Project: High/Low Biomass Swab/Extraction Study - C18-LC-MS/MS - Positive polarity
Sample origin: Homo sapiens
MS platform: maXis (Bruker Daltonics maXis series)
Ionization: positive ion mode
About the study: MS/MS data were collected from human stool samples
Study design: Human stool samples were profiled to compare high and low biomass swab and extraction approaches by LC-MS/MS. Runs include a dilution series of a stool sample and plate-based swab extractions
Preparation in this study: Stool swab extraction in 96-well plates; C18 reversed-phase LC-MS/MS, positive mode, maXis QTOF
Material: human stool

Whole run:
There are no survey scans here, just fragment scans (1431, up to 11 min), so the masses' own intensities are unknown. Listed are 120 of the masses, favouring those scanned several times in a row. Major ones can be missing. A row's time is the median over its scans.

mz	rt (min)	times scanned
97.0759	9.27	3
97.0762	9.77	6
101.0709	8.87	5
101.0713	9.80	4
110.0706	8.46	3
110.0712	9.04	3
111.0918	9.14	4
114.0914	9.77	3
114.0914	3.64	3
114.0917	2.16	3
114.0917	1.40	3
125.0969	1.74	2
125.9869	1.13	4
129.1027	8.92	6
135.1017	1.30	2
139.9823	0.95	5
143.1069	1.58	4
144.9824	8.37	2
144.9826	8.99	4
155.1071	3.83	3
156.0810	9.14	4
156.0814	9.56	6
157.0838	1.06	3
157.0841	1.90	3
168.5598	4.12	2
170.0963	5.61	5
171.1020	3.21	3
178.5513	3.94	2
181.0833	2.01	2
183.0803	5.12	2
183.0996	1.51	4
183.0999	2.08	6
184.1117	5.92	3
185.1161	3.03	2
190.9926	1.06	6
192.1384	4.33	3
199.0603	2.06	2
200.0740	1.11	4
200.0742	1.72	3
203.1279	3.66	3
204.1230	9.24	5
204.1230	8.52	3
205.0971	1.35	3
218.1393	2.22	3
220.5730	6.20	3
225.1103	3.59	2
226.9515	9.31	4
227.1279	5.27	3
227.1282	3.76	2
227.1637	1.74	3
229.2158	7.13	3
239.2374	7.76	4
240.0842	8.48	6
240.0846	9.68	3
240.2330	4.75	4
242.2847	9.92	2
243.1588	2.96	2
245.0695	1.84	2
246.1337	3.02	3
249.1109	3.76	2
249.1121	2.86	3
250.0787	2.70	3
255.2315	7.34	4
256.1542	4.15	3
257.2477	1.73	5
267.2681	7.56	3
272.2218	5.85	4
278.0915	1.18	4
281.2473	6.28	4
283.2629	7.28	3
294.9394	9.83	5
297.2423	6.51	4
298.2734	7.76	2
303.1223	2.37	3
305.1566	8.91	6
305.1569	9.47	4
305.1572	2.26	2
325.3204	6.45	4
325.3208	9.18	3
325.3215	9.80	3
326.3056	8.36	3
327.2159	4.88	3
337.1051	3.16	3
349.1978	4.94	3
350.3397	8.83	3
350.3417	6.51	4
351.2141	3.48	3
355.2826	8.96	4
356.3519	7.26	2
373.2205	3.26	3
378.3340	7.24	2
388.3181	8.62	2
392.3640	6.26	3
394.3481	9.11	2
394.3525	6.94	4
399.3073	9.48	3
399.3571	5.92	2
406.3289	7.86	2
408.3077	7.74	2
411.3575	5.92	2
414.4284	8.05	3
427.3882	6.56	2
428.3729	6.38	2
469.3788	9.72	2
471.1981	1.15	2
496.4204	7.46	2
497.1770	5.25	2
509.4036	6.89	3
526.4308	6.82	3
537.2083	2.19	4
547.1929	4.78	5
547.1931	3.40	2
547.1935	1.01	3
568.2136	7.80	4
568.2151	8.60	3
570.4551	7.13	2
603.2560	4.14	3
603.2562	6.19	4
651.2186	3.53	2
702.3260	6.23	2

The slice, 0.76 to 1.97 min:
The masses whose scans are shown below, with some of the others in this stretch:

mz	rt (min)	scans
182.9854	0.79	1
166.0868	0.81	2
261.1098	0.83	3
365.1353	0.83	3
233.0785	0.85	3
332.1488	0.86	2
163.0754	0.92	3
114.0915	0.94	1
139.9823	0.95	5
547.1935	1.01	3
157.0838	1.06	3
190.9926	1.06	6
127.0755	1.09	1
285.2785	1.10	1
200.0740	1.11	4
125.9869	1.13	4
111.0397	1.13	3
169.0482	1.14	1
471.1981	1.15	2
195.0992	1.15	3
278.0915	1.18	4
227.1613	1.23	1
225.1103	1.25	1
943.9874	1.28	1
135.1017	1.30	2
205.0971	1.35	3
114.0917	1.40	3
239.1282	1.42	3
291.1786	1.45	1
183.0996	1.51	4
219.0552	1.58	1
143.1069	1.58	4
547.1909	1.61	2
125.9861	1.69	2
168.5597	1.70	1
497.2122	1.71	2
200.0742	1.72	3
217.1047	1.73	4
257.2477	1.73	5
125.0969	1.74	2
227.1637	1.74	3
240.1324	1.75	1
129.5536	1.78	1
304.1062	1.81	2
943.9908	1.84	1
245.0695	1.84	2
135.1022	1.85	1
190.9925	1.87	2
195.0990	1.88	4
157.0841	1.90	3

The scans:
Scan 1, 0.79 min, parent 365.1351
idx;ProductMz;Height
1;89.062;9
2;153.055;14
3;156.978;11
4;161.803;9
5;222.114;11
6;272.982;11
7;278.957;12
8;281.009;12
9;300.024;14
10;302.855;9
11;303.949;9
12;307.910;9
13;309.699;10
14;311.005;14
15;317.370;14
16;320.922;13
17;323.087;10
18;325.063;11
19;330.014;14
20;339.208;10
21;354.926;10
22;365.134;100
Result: Ion formula C20H22NaO5+; adduct and structure open. Another ion of the same compound would help confirm this. Much of the strong signal is not assigned to this ion.

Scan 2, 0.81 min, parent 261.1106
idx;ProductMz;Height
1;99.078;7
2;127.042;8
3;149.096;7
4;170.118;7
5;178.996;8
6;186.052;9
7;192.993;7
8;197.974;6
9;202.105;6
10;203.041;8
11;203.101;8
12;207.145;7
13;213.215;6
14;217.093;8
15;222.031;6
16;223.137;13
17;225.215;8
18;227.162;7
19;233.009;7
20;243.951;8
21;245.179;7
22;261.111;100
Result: Tentative composition C13H18NaO4+. Another ion of the same compound would help confirm this.

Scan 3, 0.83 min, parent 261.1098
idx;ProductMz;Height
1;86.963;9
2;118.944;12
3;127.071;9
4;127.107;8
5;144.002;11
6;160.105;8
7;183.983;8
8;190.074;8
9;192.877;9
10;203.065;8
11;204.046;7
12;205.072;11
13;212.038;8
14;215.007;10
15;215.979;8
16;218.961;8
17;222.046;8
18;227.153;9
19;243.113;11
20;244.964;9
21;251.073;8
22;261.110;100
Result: Tentative composition C13H18NaO4+. Another ion of the same compound would help confirm this.

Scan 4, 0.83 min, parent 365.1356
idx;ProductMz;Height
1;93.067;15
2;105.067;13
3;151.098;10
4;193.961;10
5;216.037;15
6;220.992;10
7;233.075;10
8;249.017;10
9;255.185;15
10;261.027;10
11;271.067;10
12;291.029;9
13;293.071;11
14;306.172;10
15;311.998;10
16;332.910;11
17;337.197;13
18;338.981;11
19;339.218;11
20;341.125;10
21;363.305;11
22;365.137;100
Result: Ion formula C20H22NaO5+; adduct and structure open. Another ion of the same compound would help confirm this.

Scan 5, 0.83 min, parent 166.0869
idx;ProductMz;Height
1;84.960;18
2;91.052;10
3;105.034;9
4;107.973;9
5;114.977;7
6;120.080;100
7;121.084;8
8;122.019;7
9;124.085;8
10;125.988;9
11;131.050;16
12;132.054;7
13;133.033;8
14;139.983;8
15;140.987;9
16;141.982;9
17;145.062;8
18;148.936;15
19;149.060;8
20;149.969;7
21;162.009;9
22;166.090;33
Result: C9H12NO2+; most likely C9H11NO2 as [M+H]+. No structure assigned. Estimated probability 0.90.
Fragment ions: 105.034 C7H5O+ (C2H7NO lost) | 120.080 C8H10N+ (CH2O2 lost) | 131.050 C9H7O+ (H2O + NH3 lost) | 149.060 C9H9O2+ (NH3 lost)

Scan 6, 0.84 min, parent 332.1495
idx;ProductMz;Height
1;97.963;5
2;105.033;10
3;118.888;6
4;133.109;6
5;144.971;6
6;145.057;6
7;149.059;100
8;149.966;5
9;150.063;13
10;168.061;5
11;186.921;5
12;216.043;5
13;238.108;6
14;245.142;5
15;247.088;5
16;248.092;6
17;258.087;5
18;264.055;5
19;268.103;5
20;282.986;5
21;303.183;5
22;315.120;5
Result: Tentative composition C18H22NO5+. Estimated probability 0.80.
Fragment ions: 105.033 C7H5O+ | 149.059 C9H9O2+ | 238.108 C12H16NO4+ (C6H6O lost) | 248.092 C13H14NO4+ (C5H8O lost) | 315.120 C18H19O5+ (NH3 lost)

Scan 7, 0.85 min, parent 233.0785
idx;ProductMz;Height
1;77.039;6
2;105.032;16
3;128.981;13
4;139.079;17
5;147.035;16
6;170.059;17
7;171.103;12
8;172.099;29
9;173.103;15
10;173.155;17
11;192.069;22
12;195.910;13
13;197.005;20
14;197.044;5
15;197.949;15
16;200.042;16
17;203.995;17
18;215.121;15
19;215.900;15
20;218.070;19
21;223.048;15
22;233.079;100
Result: Tentative composition C11H14NaO4+. Another ion of the same compound would help confirm this. Much of the strong signal is not assigned to this ion.

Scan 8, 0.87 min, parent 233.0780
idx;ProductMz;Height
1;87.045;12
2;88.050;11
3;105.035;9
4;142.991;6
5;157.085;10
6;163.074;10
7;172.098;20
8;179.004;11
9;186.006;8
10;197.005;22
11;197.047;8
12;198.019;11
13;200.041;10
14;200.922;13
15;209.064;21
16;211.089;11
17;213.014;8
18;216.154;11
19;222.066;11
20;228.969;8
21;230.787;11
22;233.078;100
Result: Tentative composition C11H14NaO4+. Another ion of the same compound would help confirm this. Much of the strong signal is not assigned to this ion.

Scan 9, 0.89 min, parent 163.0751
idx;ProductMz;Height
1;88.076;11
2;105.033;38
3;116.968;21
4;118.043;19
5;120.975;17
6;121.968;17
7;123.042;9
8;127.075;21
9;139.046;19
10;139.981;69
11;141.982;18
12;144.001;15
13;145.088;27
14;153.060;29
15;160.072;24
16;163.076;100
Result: Tentative composition C10H11O2+. A better scan would help confirm this. Much of the strong signal is not assigned to this ion.

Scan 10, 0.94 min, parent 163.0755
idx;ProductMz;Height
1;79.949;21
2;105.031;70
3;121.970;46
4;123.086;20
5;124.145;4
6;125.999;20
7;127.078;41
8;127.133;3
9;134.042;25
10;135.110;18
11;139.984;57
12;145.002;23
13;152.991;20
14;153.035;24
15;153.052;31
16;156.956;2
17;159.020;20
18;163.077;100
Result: Tentative composition C10H11O2+. A better scan would help confirm this. Much of the strong signal is not assigned to this ion.

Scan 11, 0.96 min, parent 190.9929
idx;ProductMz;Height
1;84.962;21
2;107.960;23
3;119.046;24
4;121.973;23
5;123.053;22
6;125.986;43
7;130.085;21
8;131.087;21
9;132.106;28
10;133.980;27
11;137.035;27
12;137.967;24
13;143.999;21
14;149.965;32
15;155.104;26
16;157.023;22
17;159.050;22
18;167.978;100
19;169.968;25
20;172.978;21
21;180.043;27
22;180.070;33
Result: No confident match or formula.

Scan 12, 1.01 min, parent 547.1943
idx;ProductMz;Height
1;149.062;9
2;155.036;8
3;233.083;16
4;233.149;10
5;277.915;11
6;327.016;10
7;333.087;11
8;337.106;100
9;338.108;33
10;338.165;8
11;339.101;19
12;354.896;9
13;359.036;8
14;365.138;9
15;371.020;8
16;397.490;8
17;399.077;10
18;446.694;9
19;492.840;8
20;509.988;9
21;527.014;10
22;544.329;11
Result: Formula candidates: C26H31N2O11+ 0.08.

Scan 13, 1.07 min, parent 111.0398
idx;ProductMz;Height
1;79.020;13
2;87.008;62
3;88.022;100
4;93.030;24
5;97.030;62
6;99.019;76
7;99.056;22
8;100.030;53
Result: No annotation.

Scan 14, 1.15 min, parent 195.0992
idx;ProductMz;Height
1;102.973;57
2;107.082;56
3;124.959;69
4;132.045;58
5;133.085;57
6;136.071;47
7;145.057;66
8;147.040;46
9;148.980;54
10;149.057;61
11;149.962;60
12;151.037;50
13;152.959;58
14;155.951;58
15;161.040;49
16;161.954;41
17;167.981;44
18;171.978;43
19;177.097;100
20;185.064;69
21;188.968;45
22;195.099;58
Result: Tentative composition C9H16NaO3+. Another ion of the same compound would help confirm this. Much of the strong signal is not assigned to this ion.

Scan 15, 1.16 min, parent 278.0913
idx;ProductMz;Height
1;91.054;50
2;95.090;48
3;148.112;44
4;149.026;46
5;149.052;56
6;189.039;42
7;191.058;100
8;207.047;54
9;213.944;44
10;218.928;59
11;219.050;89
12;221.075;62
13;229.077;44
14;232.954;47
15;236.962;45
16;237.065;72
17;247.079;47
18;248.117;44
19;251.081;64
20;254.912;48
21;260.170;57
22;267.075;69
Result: Mass differences fit HCN to 251.081. Low-mass fragments fit 91.054 C7H7+.

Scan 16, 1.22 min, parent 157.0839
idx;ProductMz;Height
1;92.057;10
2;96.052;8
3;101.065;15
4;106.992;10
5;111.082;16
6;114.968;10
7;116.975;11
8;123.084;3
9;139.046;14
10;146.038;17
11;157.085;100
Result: Ion formula C6H14NaO3+; adduct and structure open. Another ion of the same compound would help confirm this.

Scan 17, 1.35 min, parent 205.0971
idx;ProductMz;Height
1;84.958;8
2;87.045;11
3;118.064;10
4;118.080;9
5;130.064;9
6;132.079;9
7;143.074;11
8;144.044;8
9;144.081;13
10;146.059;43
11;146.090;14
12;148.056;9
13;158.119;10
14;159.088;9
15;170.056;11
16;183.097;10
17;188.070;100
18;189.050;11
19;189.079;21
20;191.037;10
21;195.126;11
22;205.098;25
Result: C11H13N2O2+; most likely C11H12N2O2 as [M+H]+. No structure assigned. Estimated probability 0.96.
Fragment ions: 87.045 C4H7O2+ | 118.064 C8H8N+ (C3H5NO2 lost) | 130.064 C9H8N+ (C2H5NO2 lost) | 144.044 C9H6NO+ (C2H7NO lost) | 144.081 C10H10N+ (CH3NO2 lost) | 146.059 C9H8NO+ (C2H5NO lost) | 188.070 C11H10NO2+ (NH3 lost) | 205.098 C11H13N2O2+ precursor
Structure candidates for C11H12N2O2 [M+H]+, most likely first: 2-(1H-indol-3-ylmethylamino)acetic acid, O=C(O)CNCc1c[nH]c2ccccc12 21% | Tryptophan, NC(Cc1c[nH]c2ccccc12)C(=O)O 18% | other 61%

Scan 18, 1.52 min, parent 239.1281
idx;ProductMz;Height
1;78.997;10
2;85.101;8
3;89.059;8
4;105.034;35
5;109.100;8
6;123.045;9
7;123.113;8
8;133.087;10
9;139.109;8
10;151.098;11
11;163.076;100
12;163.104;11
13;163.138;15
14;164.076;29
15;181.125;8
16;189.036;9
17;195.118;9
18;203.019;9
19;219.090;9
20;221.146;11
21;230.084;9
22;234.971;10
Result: C13H19O4+; most likely C13H18O4 as [M+H]+. No structure assigned. Estimated probability 0.91.
Fragment ions: 85.101 C6H13+ | 89.059 C4H9O2+ | 105.034 C7H5O+ | 123.045 C7H7O2+ | 133.087 C6H13O3+ | 163.076 C10H11O2+ (C3H8O2 lost)
Structure candidates for C13H18O4 [M+H]+, most likely first: 1-(2-hydroxypropoxy)propan-2-yl benzoate, CC(O)COCC(C)OC(=O)c1ccccc1 37% | 1-(1-hydroxypropan-2-yloxy)propan-2-yl benzoate, CC(CO)OCC(C)OC(=O)c1ccccc1 7% | other 56%

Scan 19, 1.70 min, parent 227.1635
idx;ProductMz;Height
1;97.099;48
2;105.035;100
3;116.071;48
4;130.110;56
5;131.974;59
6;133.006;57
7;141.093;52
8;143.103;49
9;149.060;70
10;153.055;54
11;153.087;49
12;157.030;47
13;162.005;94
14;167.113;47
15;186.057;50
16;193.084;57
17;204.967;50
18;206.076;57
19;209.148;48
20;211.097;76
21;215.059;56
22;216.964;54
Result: Tentative composition C13H23O3+. A better scan would help confirm this. Much of the strong signal is not assigned to this ion.

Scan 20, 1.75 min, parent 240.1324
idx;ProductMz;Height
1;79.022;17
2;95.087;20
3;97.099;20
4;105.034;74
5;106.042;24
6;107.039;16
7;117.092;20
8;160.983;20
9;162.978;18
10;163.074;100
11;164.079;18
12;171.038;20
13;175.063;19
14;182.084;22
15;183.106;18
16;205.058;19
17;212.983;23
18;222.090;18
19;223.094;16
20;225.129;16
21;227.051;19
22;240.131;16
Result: Tentative composition C13H19O4+. What was isolated is the M+1 isotope of that ion.

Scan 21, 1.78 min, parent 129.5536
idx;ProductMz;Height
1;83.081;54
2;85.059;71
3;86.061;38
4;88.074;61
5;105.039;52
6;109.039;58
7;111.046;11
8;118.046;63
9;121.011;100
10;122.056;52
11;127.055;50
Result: Unknown.

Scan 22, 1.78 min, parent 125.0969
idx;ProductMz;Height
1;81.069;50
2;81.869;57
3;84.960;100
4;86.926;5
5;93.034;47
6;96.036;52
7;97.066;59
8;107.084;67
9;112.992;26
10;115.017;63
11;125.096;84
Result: Ion formula C8H13O+; adduct and structure open. A better scan would help confirm this.

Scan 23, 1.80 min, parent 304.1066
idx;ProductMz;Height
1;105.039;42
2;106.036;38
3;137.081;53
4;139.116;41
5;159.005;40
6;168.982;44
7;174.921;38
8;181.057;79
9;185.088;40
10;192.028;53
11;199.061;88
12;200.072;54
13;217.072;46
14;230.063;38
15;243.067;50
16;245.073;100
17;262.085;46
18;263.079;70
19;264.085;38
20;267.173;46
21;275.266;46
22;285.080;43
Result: Unassigned.

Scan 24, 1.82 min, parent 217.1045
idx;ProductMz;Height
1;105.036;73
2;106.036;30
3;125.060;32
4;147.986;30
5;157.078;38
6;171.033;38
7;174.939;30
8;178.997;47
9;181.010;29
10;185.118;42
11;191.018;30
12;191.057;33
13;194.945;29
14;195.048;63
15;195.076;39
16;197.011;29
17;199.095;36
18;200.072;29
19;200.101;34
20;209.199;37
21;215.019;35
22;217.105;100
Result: Mass differences fit H2O to 199.095.

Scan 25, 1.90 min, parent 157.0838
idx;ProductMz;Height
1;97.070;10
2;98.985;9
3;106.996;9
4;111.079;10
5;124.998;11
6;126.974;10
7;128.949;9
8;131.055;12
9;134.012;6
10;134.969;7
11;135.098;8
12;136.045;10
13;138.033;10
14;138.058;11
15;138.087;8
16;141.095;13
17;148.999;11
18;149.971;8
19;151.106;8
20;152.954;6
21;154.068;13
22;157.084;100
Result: Tentative composition C6H14NaO3+. Another ion of the same compound would help confirm this.

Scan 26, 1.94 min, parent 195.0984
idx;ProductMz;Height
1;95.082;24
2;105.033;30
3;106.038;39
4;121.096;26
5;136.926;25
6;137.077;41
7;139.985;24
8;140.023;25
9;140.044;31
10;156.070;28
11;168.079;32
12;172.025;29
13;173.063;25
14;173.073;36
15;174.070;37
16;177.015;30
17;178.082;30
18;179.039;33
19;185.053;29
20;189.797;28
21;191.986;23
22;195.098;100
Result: Low-mass fragments fit 140.044 C5H6N3O2+.

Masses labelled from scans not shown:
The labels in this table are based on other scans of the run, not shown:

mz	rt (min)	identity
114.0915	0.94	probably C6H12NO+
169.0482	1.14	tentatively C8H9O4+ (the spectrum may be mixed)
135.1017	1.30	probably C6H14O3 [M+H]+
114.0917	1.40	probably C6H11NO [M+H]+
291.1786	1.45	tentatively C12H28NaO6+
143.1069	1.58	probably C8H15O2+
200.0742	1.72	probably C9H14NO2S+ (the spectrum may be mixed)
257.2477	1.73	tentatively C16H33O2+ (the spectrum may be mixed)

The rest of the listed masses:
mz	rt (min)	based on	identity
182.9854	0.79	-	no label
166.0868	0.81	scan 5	probably C9H11NO2 [M+H]+
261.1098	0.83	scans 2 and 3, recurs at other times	tentatively C13H18NaO4+ (perhaps background, or a peak's tail)
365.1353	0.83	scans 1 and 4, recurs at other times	probably C20H22NaO5+ (the spectrum may be mixed) (perhaps background, or a peak's tail)
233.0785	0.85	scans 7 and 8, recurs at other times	tentatively C11H14NaO4+ (the spectrum may be mixed) (perhaps background, or a peak's tail)
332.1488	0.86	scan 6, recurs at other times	tentatively C18H22NO5+ (perhaps background, or a peak's tail)
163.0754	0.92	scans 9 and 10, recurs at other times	tentatively C10H11O2+ (the spectrum may be mixed) (perhaps background, or a peak's tail)
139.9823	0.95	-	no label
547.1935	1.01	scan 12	no label
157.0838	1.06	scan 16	probably C6H14NaO3+
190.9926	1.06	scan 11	no label
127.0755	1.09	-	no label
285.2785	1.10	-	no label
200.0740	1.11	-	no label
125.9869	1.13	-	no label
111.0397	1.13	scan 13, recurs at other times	no label (perhaps background, or a peak's tail)
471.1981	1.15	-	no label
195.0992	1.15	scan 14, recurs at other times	tentatively C9H16NaO3+ (the spectrum may be mixed) (perhaps background, or a peak's tail)
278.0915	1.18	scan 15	no label
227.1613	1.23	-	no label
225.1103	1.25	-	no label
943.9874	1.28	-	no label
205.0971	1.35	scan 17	probably C11H12N2O2 [M+H]+
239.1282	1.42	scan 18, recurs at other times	probably C13H18O4 [M+H]+ (perhaps background, or a peak's tail)
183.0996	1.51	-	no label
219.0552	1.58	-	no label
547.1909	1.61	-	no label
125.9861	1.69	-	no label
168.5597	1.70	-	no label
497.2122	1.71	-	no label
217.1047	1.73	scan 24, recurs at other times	no label (perhaps background, or a peak's tail)
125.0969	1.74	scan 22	probably C8H13O+
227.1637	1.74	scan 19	tentatively C13H23O3+ (the spectrum may be mixed)
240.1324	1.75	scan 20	perhaps an isotope peak of C13H19O4+
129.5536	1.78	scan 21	no label
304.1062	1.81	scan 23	no label
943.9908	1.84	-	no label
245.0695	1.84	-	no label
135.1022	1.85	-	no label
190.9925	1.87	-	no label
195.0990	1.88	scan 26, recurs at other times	no label (perhaps background, or a peak's tail)
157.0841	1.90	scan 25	tentatively C6H14NaO3+